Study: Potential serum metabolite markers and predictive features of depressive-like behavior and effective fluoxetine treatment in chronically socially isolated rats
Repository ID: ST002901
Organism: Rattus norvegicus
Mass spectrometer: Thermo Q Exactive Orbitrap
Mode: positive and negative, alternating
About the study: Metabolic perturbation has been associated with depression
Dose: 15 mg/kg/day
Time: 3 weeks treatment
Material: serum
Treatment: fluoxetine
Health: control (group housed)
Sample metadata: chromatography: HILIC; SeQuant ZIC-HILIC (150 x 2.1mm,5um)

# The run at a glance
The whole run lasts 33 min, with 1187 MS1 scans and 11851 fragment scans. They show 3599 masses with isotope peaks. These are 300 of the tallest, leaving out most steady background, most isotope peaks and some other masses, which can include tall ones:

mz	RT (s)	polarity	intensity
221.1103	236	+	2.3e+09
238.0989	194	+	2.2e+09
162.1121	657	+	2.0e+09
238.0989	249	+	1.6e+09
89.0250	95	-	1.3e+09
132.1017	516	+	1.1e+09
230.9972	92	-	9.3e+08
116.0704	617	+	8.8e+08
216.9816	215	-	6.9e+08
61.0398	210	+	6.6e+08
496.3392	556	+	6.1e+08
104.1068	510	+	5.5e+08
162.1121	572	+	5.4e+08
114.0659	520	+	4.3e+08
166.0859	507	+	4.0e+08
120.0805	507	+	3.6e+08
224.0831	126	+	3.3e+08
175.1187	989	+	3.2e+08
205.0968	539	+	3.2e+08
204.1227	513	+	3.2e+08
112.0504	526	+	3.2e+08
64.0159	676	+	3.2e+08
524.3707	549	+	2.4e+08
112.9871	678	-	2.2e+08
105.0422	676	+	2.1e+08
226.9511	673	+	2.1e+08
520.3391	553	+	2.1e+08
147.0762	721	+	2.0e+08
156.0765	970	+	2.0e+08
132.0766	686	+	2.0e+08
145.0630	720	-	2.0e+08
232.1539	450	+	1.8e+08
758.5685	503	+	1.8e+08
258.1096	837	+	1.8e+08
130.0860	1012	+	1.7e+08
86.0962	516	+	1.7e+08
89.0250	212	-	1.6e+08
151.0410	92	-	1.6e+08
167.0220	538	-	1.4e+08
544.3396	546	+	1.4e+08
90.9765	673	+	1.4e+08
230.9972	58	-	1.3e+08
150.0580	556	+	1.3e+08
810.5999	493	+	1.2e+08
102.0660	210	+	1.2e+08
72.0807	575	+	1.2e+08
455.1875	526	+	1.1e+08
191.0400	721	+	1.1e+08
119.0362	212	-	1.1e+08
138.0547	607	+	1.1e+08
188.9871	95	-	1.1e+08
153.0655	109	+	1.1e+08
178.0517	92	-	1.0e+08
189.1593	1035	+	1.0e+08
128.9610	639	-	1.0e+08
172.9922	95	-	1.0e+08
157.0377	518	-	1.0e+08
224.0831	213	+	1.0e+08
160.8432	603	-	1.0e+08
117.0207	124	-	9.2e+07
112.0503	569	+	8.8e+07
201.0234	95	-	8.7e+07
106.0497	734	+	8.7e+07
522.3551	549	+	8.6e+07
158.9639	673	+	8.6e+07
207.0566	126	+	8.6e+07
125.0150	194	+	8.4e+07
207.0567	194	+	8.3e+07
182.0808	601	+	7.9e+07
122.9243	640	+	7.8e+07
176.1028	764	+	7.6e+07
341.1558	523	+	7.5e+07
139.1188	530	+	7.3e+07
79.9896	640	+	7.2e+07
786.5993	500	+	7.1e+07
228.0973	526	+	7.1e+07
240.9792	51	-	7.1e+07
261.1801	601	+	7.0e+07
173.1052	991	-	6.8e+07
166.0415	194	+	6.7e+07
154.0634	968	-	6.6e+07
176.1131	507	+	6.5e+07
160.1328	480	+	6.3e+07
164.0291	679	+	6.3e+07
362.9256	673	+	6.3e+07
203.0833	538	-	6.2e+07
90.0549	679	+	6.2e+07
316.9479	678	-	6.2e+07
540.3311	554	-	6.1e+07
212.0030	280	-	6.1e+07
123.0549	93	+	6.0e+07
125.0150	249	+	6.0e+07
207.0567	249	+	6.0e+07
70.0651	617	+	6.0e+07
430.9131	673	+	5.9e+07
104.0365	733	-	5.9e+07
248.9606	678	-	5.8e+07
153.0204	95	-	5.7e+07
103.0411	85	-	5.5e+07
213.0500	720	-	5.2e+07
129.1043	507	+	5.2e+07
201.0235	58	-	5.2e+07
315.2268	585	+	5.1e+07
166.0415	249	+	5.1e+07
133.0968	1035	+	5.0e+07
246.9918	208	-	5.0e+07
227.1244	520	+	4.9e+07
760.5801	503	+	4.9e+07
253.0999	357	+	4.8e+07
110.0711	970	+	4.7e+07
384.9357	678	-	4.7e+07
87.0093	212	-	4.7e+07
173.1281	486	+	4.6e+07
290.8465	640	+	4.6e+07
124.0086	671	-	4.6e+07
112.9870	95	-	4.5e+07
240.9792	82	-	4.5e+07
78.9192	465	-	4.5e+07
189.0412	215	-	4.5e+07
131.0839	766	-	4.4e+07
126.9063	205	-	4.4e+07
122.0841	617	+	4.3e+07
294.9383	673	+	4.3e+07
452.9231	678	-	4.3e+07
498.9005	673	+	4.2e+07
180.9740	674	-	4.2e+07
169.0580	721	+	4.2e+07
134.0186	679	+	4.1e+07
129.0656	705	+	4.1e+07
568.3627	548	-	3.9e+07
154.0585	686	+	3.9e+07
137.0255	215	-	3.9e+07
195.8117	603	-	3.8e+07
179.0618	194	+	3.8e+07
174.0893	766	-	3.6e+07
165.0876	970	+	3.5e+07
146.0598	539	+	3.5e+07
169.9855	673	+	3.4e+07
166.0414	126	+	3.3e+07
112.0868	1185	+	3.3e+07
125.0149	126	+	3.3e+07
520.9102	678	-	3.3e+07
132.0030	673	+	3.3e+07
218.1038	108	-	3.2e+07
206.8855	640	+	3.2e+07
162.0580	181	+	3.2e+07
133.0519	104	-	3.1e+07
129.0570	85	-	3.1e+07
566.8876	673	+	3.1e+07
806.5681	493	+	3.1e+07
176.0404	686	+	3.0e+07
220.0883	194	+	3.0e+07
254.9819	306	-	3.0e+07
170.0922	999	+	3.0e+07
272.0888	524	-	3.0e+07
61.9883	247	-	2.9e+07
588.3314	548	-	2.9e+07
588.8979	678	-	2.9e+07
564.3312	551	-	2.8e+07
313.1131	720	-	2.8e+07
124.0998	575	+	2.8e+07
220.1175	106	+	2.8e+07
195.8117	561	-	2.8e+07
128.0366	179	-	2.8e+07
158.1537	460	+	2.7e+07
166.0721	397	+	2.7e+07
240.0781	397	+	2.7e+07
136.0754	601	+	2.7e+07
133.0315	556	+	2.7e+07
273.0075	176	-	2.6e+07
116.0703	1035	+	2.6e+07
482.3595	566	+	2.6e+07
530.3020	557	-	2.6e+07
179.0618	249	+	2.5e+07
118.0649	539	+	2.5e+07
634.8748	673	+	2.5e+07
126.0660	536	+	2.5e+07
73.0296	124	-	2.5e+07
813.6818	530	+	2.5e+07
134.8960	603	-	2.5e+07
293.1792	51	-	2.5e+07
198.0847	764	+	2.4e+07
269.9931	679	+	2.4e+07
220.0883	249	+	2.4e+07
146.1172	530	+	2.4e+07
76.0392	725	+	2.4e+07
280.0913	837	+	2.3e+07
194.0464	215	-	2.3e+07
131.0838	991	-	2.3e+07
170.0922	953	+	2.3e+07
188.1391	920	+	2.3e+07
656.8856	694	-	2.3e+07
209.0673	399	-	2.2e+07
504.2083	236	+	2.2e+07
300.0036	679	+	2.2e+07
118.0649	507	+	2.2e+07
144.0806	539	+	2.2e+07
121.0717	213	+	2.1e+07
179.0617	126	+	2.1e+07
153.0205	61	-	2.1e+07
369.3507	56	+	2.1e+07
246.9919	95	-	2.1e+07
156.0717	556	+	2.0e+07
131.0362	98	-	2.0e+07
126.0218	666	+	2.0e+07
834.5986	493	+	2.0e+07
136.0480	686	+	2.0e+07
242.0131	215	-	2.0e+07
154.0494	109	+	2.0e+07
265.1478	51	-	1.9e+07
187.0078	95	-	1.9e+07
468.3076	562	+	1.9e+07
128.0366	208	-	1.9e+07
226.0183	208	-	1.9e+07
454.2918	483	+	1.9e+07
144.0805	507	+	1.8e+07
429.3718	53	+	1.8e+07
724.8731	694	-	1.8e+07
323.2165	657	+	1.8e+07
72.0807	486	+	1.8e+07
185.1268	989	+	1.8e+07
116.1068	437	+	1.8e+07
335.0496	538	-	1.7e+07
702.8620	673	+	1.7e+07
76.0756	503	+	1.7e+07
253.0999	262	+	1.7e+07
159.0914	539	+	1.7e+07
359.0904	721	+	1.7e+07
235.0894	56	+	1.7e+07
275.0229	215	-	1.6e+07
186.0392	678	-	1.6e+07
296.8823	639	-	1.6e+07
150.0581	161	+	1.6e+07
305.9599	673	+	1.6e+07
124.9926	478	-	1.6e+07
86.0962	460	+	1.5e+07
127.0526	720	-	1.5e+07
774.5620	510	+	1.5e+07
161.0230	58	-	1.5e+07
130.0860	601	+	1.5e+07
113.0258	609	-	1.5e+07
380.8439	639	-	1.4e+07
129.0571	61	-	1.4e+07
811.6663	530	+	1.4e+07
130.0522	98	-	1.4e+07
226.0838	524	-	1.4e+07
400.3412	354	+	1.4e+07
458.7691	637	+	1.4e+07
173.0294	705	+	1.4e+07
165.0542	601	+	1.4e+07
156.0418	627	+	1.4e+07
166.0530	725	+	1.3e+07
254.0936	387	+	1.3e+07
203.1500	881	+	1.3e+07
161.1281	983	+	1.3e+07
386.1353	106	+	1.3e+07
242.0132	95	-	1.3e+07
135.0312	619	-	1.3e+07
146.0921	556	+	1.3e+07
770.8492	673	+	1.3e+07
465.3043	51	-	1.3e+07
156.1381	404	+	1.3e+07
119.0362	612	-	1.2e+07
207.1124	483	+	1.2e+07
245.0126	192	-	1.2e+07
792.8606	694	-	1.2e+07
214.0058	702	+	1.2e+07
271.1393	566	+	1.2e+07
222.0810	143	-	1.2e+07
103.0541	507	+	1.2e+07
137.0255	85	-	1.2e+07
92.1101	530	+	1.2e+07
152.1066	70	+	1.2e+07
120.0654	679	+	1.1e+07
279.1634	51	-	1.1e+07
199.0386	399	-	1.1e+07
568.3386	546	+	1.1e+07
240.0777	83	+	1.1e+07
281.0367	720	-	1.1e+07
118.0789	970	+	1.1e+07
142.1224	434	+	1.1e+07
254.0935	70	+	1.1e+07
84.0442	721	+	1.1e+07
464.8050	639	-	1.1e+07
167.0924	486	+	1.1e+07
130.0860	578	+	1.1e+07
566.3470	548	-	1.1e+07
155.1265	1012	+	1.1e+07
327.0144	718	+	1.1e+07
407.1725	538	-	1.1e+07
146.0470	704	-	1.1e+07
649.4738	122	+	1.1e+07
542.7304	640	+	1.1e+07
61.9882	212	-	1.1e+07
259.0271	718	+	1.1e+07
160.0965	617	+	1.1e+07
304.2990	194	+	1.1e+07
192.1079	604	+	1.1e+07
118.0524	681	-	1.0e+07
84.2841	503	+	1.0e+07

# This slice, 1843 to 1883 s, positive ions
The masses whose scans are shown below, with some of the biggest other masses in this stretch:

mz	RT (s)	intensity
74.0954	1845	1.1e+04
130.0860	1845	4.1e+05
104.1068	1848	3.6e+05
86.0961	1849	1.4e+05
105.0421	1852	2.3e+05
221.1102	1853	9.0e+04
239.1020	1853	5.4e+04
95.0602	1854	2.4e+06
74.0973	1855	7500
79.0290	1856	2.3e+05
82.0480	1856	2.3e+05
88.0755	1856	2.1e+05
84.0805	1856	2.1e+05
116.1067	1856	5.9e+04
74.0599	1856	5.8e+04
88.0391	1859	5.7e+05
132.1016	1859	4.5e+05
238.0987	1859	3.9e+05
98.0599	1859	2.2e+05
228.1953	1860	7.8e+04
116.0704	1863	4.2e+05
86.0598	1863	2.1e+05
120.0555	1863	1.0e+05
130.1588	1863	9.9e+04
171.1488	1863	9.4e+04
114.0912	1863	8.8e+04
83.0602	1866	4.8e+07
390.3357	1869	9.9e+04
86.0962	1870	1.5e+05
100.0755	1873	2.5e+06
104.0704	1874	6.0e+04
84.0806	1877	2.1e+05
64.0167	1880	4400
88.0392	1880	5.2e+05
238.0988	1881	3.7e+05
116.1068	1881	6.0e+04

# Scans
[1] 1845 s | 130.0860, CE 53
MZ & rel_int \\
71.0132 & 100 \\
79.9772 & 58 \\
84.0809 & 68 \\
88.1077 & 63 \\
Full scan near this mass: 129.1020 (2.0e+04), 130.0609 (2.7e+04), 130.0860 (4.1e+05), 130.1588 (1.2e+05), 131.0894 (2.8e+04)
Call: Ion formula C6H12NO2+; adduct and structure open. Confidence 1.00.
Peaks:
  71.0132 = C3H3O2+ (loss of C3H9N)
  84.0809 = C5H10N+ (loss of CH2O2)
Ranked candidates for C6H11NO2 [M+H]+:
  Pipecolic acid, O=C(O)C1CCCCN1 (0.19)
  cycloleucine, NC1(C(=O)O)CCCC1 (0.05)
  none of these (0.76)

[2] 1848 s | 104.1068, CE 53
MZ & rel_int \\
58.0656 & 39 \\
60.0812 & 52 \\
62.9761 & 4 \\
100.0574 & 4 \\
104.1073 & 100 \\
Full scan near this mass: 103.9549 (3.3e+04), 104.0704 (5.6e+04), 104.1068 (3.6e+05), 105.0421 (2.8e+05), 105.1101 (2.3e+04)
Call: Ion formula C5H14NO+; adduct and structure open. Confidence 1.00. Class: Organonitrogen compounds.
Peaks:
  58.0656 = C3H8N+ (loss of C2H6O)
  60.0812 = C3H10N+ (loss of C2H4O)
  104.1073 = C5H14NO+ (precursor)

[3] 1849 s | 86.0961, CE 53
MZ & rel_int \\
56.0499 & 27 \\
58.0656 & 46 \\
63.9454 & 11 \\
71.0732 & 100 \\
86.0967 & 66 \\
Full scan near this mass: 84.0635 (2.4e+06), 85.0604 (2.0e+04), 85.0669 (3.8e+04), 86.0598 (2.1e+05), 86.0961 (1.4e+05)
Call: Ion formula C5H12N+; adduct and structure open. Confidence 1.00.
Peaks:
  56.0499 = C3H6N+ (loss of C2H6)
  58.0656 = C3H8N+ (loss of C2H4)
  86.0967 = C5H12N+ (precursor)

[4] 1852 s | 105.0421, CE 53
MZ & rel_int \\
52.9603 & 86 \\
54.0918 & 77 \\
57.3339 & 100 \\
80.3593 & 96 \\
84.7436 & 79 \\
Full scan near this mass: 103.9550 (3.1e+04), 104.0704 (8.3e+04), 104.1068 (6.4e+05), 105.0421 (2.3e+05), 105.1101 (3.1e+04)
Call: Ion formula C4H6N2Na+; adduct and structure open. This ion alone may not settle the call. Much of the strong signal is not assigned to this ion.

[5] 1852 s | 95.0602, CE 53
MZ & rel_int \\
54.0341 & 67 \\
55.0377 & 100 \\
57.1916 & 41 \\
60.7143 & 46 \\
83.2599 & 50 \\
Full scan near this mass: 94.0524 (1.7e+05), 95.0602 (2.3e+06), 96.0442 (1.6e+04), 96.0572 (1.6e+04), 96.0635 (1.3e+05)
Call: Ion formula C5H7N2+; adduct and structure open. Much of the strong signal is not assigned to this ion.

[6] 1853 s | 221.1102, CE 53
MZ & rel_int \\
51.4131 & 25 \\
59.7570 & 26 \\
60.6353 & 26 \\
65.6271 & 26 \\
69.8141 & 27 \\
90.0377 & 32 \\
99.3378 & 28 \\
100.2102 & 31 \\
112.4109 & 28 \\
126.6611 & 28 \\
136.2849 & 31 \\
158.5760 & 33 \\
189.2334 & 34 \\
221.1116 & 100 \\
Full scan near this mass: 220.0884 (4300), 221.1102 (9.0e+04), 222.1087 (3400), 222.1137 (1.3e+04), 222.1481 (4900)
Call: Ion formula C12H17N2S+; adduct and structure open. A better scan would help confirm this. Much of the strong signal is not assigned to this ion.

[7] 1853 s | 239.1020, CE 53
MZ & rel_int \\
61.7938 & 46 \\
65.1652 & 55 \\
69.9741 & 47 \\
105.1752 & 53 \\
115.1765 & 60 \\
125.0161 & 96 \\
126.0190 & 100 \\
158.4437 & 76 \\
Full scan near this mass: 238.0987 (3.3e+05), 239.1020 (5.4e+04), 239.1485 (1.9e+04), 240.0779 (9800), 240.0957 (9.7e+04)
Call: Tentative composition C11H15N2O4+. Much of the strong signal is not assigned to this ion.

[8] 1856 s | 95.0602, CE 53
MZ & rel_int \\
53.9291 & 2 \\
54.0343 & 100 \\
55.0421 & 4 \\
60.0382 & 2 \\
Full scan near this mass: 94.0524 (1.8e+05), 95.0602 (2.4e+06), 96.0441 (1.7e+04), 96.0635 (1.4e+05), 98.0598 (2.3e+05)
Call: Ion formula C5H7N2+; adduct and structure open. Confidence 0.98.
Peaks:
  54.0343 = C3H4N+ (loss of C2H3N)

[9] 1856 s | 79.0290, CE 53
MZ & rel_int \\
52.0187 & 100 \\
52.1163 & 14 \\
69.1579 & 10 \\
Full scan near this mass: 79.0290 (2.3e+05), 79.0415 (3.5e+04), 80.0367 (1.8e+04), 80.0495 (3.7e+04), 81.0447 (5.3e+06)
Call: Ion C4H3N2+, likely [M+H]+ of C4H2N2; structure open. A better scan would help confirm this. Confidence 0.74.
Peaks:
  52.0187 = C3H2N+ (loss of HCN)

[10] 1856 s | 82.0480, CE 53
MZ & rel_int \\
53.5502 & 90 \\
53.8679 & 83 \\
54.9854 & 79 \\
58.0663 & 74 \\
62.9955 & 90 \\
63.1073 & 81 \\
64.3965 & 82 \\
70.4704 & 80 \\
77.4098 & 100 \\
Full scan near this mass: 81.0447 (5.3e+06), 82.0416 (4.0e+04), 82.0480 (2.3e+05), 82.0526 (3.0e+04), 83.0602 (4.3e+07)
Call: Ion formula C4H5N2+; adduct and structure open. What was isolated is the M+1 isotope of that ion.

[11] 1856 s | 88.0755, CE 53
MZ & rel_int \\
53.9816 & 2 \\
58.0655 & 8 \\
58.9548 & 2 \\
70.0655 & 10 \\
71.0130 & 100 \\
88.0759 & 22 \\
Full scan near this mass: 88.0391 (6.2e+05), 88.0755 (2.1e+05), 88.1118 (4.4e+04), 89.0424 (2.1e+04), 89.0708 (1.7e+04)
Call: Ion C4H10NO+, likely [M+H]+ of C4H9NO; structure open. Much of the strong signal is not assigned to this ion. The spectrum may be mixed.

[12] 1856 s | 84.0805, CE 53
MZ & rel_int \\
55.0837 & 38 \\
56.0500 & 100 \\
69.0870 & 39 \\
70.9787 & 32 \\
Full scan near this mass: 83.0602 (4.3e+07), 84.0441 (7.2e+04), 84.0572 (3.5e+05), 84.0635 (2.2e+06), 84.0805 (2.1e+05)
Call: Ion C5H10N+, likely [M+H]+ of C5H9N; structure open. The spectrum may be mixed.

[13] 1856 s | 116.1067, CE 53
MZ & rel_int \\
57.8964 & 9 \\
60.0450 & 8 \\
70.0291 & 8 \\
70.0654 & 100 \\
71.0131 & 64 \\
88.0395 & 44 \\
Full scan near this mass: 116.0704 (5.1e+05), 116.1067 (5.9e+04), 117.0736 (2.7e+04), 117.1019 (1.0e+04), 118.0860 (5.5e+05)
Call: Ion formula C6H14NO+; adduct and structure open. The spectrum may be mixed.

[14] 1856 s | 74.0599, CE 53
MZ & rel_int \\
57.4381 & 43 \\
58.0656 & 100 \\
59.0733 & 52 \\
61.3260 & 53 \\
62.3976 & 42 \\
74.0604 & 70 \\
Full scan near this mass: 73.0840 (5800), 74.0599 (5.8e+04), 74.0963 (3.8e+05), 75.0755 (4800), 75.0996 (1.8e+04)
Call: Ion formula C3H8NO+; adduct and structure open. The spectrum may be mixed.

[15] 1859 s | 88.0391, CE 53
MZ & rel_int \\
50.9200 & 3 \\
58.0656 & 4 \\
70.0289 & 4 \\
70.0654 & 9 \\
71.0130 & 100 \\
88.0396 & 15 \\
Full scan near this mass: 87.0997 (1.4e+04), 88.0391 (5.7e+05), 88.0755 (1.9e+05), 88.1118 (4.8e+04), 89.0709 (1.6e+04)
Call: Ion formula C3H6NO2+; adduct and structure open. Confidence 1.00.
Peaks:
  70.0289 = C3H4NO+ (loss of H2O)
  71.0130 = C3H3O2+ (loss of NH3)
  88.0396 = C3H6NO2+ (precursor)

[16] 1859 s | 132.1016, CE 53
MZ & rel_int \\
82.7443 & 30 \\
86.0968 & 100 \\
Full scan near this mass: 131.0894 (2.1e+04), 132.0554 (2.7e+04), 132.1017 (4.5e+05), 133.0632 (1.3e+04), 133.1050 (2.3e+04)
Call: Ion C6H14NO2+, likely [M+H]+ of C6H13NO2; structure open. A better scan would help confirm this. Confidence 0.85.
Peaks:
  86.0968 = C5H12N+ (loss of CH2O2)

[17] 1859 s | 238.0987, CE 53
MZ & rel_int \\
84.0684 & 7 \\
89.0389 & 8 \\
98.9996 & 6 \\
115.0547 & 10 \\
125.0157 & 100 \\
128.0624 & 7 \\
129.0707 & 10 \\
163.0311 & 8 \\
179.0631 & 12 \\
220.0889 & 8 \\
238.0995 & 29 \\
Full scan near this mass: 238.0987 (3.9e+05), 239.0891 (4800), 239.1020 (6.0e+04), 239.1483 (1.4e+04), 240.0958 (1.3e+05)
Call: [M+H]+ of C13H16ClNO. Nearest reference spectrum Ketamine, CNC1(c2ccccc2Cl)CCCCC1=O; the fit is partial, so an isomer is as likely.
Peaks:
  89.0389 = C7H5+ (loss of C6H12ClNO)
  98.9996 = C5H4Cl+ (loss of C8H13NO)
  115.0547 = C9H7+ (loss of C4H10ClNO)
  125.0157 = C7H6Cl+ (loss of C6H11NO)
  129.0707 = C10H9+ (loss of C3H8ClNO)
  163.0311 = C10H8Cl+ (loss of C3H9NO)
  238.0995 = C13H17ClNO+ (precursor)

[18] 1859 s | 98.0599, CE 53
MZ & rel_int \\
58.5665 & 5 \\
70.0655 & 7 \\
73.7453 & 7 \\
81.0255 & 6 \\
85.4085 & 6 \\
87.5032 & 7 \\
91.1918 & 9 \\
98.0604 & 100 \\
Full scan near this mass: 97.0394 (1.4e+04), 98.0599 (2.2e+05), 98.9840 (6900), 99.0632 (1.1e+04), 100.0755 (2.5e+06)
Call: Ion formula C5H8NO+; adduct and structure open.

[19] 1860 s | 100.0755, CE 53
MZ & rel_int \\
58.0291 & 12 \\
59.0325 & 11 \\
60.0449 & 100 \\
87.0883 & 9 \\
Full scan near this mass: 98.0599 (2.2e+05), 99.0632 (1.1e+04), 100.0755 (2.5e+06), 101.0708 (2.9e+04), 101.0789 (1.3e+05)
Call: Ion formula C5H10NO+; adduct and structure open. Confidence 1.00.
Peaks:
  58.0291 = C2H4NO+ (loss of C3H6)
  60.0449 = C2H6NO+ (loss of C3H4)

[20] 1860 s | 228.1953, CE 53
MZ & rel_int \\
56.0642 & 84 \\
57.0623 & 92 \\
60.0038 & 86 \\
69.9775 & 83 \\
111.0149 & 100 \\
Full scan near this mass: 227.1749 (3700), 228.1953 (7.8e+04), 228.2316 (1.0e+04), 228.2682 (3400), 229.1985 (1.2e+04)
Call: Ion formula C13H26NO2+; adduct and structure open. Much of the strong signal is not assigned to this ion.

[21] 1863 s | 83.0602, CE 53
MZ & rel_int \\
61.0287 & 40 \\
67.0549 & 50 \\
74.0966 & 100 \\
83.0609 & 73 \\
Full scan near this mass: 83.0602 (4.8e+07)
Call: Ion formula C4H7N2+; adduct and structure open. A better scan would help confirm this. Much of the strong signal is not assigned to this ion.

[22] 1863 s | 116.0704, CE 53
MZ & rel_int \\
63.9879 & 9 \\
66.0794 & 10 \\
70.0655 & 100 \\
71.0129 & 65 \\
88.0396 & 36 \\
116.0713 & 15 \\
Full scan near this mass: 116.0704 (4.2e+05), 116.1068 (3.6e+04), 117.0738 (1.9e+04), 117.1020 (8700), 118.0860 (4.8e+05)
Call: [M+H]+ of C5H9NO2; best candidate, uncertain: Proline, O=C(O)C1CCCN1. Confidence 0.59.
Peaks:
  70.0655 = C4H8N+ (loss of CH2O2)
  71.0129 = C3H3O2+ (loss of C2H7N)
  88.0396 = C3H6NO2+ (loss of C2H4)
  116.0713 = C5H10NO2+ (precursor)
Ranked candidates for C5H9NO2 [M+H]+:
  Proline, O=C(O)C1CCCN1 (0.59)
  none of these (0.41)

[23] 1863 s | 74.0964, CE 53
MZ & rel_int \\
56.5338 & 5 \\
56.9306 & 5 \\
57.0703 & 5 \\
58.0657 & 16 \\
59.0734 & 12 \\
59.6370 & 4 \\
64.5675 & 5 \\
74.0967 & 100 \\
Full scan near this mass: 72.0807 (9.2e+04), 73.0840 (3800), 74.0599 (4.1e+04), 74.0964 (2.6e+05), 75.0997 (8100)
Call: Ion C4H12N+, likely [M+H]+ of C4H11N; structure open. Confidence 0.77.
Peaks:
  57.0703 = C4H9+ (loss of NH3)
  58.0657 = C3H8N+ (loss of CH4)
  74.0967 = C4H12N+ (precursor)

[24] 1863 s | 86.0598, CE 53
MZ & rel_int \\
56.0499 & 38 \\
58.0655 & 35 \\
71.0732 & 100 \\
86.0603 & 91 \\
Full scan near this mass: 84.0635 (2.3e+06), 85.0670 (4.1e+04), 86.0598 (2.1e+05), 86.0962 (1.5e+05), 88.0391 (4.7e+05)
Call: Ion C4H8NO+, likely [M+H]+ of C4H7NO; structure open.

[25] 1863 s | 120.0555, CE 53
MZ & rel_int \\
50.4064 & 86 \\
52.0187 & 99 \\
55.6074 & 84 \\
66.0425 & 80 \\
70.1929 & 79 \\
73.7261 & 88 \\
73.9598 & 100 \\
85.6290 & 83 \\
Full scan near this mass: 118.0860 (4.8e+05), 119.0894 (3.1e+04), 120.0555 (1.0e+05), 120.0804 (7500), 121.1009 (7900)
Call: Tentative composition C6H6N3+. A better scan would help confirm this. Much of the strong signal is not assigned to this ion.

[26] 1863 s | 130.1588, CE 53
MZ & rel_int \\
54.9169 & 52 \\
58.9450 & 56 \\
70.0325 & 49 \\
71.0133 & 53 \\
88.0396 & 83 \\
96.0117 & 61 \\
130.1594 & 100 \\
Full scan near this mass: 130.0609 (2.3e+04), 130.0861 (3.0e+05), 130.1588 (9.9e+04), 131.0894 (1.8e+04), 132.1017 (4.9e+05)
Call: Tentative composition C8H20N+. Much of the strong signal is not assigned to this ion. The spectrum may be mixed.

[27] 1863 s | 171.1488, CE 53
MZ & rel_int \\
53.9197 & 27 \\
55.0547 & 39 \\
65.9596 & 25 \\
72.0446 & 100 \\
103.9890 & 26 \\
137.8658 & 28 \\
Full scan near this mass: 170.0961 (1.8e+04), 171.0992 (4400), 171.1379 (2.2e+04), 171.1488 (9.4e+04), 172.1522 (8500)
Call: Ion formula C9H19N2O+; adduct and structure open. Confidence 0.92.
Peaks:
  55.0547 = C4H7+ (loss of C5H12N2O)
  72.0446 = C3H6NO+ (loss of C6H13N)
Ranked candidates for C9H18N2O [M+H]+:
  3-Cyclohexyl-1,1-dimethylurea, CN(C)C(=O)NC1CCCCC1 (0.17)
  none of these (0.83)

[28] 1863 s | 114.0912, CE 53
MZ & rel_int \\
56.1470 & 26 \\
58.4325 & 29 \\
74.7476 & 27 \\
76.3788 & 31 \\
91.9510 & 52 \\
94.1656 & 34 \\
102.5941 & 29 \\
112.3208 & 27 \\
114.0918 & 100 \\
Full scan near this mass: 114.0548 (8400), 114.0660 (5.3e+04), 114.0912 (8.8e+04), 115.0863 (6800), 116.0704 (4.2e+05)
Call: Tentative composition C6H12NO+. A better scan would help confirm this. Much of the strong signal is not assigned to this ion.

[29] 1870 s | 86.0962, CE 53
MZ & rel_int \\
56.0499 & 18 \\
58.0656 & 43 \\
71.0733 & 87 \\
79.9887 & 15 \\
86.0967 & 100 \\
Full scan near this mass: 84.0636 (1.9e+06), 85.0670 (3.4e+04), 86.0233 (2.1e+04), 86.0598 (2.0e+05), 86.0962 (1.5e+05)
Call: Ion formula C5H12N+; adduct and structure open. Confidence 1.00.
Peaks:
  56.0499 = C3H6N+ (loss of C2H6)
  58.0656 = C3H8N+ (loss of C2H4)
  86.0967 = C5H12N+ (precursor)

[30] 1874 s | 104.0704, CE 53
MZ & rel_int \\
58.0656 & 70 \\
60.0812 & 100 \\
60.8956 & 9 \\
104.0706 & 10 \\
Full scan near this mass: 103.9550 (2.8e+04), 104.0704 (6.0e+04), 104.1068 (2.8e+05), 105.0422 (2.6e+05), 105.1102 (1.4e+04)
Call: Ion C4H10NO2+, likely [M+H]+ of C4H9NO2; structure open. Confidence 0.93.
Peaks:
  58.0656 = C3H8N+ (loss of CH2O2)
  60.0812 = C3H10N+ (loss of CO2)
  104.0706 = C4H10NO2+ (precursor)
Ranked candidates for C4H9NO2 [M+H]+:
  N-Ethylglycine, CCNCC(=O)O (0.30)
  Dimethylglycine, CN(C)CC(=O)O (0.09)
  3-amino-1-hydroxybutan-2-one, CC(N)C(=O)CO (0.04)
  none of these (0.57)

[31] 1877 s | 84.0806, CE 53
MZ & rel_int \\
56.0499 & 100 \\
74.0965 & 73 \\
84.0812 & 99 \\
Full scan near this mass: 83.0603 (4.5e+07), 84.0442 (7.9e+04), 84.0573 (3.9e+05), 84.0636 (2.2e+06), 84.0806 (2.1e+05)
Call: Ion formula C5H10N+; adduct and structure open. Confidence 1.00.
Peaks:
  56.0499 = C3H6N+ (loss of C2H4)
  84.0812 = C5H10N+ (precursor)
Ranked candidates for C5H11NO [M+H-H2O]+:
  N-Butylformamide, CCCCNC=O (0.17)
  Diethylformamide, CCN(C=O)CC (0.03)
  none of these (0.80)

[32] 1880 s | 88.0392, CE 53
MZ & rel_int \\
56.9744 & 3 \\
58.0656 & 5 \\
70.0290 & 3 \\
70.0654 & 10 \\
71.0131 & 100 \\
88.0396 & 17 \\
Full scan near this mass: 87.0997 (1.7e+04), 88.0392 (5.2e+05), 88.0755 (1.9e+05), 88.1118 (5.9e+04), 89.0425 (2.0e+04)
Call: Ion formula C3H6NO2+; adduct and structure open. Confidence 1.00.
Peaks:
  71.0131 = C3H3O2+ (loss of NH3)
  88.0396 = C3H6NO2+ (precursor)

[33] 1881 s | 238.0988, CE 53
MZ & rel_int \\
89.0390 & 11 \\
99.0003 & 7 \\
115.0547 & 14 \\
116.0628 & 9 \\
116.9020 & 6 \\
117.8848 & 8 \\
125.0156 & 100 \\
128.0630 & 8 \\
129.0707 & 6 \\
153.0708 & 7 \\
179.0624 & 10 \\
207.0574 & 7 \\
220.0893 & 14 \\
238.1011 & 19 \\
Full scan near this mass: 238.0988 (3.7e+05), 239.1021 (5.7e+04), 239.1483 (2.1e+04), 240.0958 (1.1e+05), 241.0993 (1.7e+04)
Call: Likely Ketamine, CNC1(c2ccccc2Cl)CCCCC1=O (C13H16ClNO, [M+H]+). Confidence 0.84.
Peaks:
  89.0390 = C7H5+ (loss of C6H12ClNO)
  99.0003 = C5H4Cl+ (loss of C8H13NO)
  115.0547 = C9H7+ (loss of C4H10ClNO)
  125.0156 = C7H6Cl+ chlorobenzyl
  129.0707 = C10H9+ (loss of C3H8ClNO)
  179.0624 = C11H12Cl+ (loss of C2H5NO)
  207.0574 = C12H12ClO+ (loss of CH5N)
  220.0893 = C13H15ClN+ (loss of H2O)
  238.1011 = C13H17ClNO+ (precursor)
Ranked candidates for C13H16ClNO [M+H]+:
  Ketamine, CNC1(c2ccccc2Cl)CCCCC1=O (0.84)
  1-(2-chlorophenyl)-2-methyliminocyclohexan-1-ol, CN=C1CCCCC1(O)c1ccccc1Cl (0.04)
  none of these (0.12)

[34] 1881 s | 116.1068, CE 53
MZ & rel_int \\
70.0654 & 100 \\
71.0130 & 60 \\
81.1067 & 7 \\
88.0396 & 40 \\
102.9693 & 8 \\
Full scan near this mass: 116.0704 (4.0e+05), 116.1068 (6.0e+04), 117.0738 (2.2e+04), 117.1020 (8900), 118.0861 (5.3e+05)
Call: Ion formula C6H14NO+; adduct and structure open. Confidence 1.00.
Peaks:
  70.0654 = C4H8N+ (loss of C2H6O)

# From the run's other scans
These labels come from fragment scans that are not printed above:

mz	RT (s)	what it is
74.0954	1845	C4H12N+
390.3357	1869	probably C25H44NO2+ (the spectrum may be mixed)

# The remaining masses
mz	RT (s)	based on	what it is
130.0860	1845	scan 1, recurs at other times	C6H12NO2+ (perhaps background, or a peak's tail)
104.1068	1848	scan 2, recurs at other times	C5H14NO+ (perhaps background, or a peak's tail)
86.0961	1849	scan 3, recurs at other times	C5H12N+ (perhaps background, or a peak's tail)
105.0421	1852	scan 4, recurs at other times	probably C4H6N2Na+ (the spectrum may be mixed) (perhaps background, or a peak's tail)
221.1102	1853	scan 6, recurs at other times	probably C12H17N2S+ (the spectrum may be mixed) (perhaps background, or a peak's tail)
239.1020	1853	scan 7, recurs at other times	tentatively C11H15N2O4+ (the spectrum may be mixed) (perhaps background, or a peak's tail)
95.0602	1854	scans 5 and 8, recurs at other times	probably C5H7N2+ (the spectrum may be mixed) (perhaps background, or a peak's tail)
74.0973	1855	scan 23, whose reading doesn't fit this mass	not assigned
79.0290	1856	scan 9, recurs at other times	probably C4H2N2 [M+H]+ (perhaps background, or a peak's tail)
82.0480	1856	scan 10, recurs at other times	perhaps an isotope peak of C4H5N2+ (perhaps background, or a peak's tail)
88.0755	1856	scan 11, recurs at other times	probably C4H9NO [M+H]+ (the spectrum may be mixed) (perhaps background, or a peak's tail)
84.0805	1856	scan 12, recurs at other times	probably C5H9N [M+H]+ (the spectrum may be mixed) (perhaps background, or a peak's tail)
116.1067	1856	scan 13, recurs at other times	probably C6H14NO+ (the spectrum may be mixed) (perhaps background, or a peak's tail)
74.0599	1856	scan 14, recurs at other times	probably C3H8NO+ (the spectrum may be mixed) (perhaps background, or a peak's tail)
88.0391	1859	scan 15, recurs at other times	C3H6NO2+ (perhaps background, or a peak's tail)
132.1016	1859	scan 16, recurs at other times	probably C6H13NO2 [M+H]+ (perhaps background, or a peak's tail)
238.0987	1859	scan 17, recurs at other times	tentatively Ketamine or an isomer, C13H16ClNO [M+H]+ (perhaps background, or a peak's tail)
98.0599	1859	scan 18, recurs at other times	probably C5H8NO+ (perhaps background, or a peak's tail)
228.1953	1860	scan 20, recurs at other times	probably C13H26NO2+ (the spectrum may be mixed) (perhaps background, or a peak's tail)
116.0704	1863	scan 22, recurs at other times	tentatively Proline, C5H9NO2 [M+H]+ (perhaps background, or a peak's tail)
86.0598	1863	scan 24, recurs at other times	probably C4H7NO [M+H]+ (perhaps background, or a peak's tail)
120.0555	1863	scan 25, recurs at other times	tentatively C6H6N3+ (the spectrum may be mixed) (perhaps background, or a peak's tail)
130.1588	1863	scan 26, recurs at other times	tentatively C8H20N+ (the spectrum may be mixed) (perhaps background, or a peak's tail)
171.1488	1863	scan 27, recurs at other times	C9H19N2O+ (perhaps background, or a peak's tail)
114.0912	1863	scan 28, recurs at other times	tentatively C6H12NO+ (the spectrum may be mixed) (perhaps background, or a peak's tail)
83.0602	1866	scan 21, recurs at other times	probably C4H7N2+ (the spectrum may be mixed) (perhaps background, or a peak's tail)
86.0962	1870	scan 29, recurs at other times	C5H12N+ (perhaps background, or a peak's tail)
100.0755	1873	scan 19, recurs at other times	C5H10NO+ (perhaps background, or a peak's tail)
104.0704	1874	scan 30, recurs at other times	probably C4H9NO2 [M+H]+ (perhaps background, or a peak's tail)
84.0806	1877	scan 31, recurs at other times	C5H10N+ (perhaps background, or a peak's tail)
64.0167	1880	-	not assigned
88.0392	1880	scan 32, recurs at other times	C3H6NO2+ (perhaps background, or a peak's tail)
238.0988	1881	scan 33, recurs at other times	likely Ketamine, C13H16ClNO [M+H]+ (perhaps background, or a peak's tail)
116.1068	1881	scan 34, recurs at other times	C6H14NO+ (perhaps background, or a peak's tail)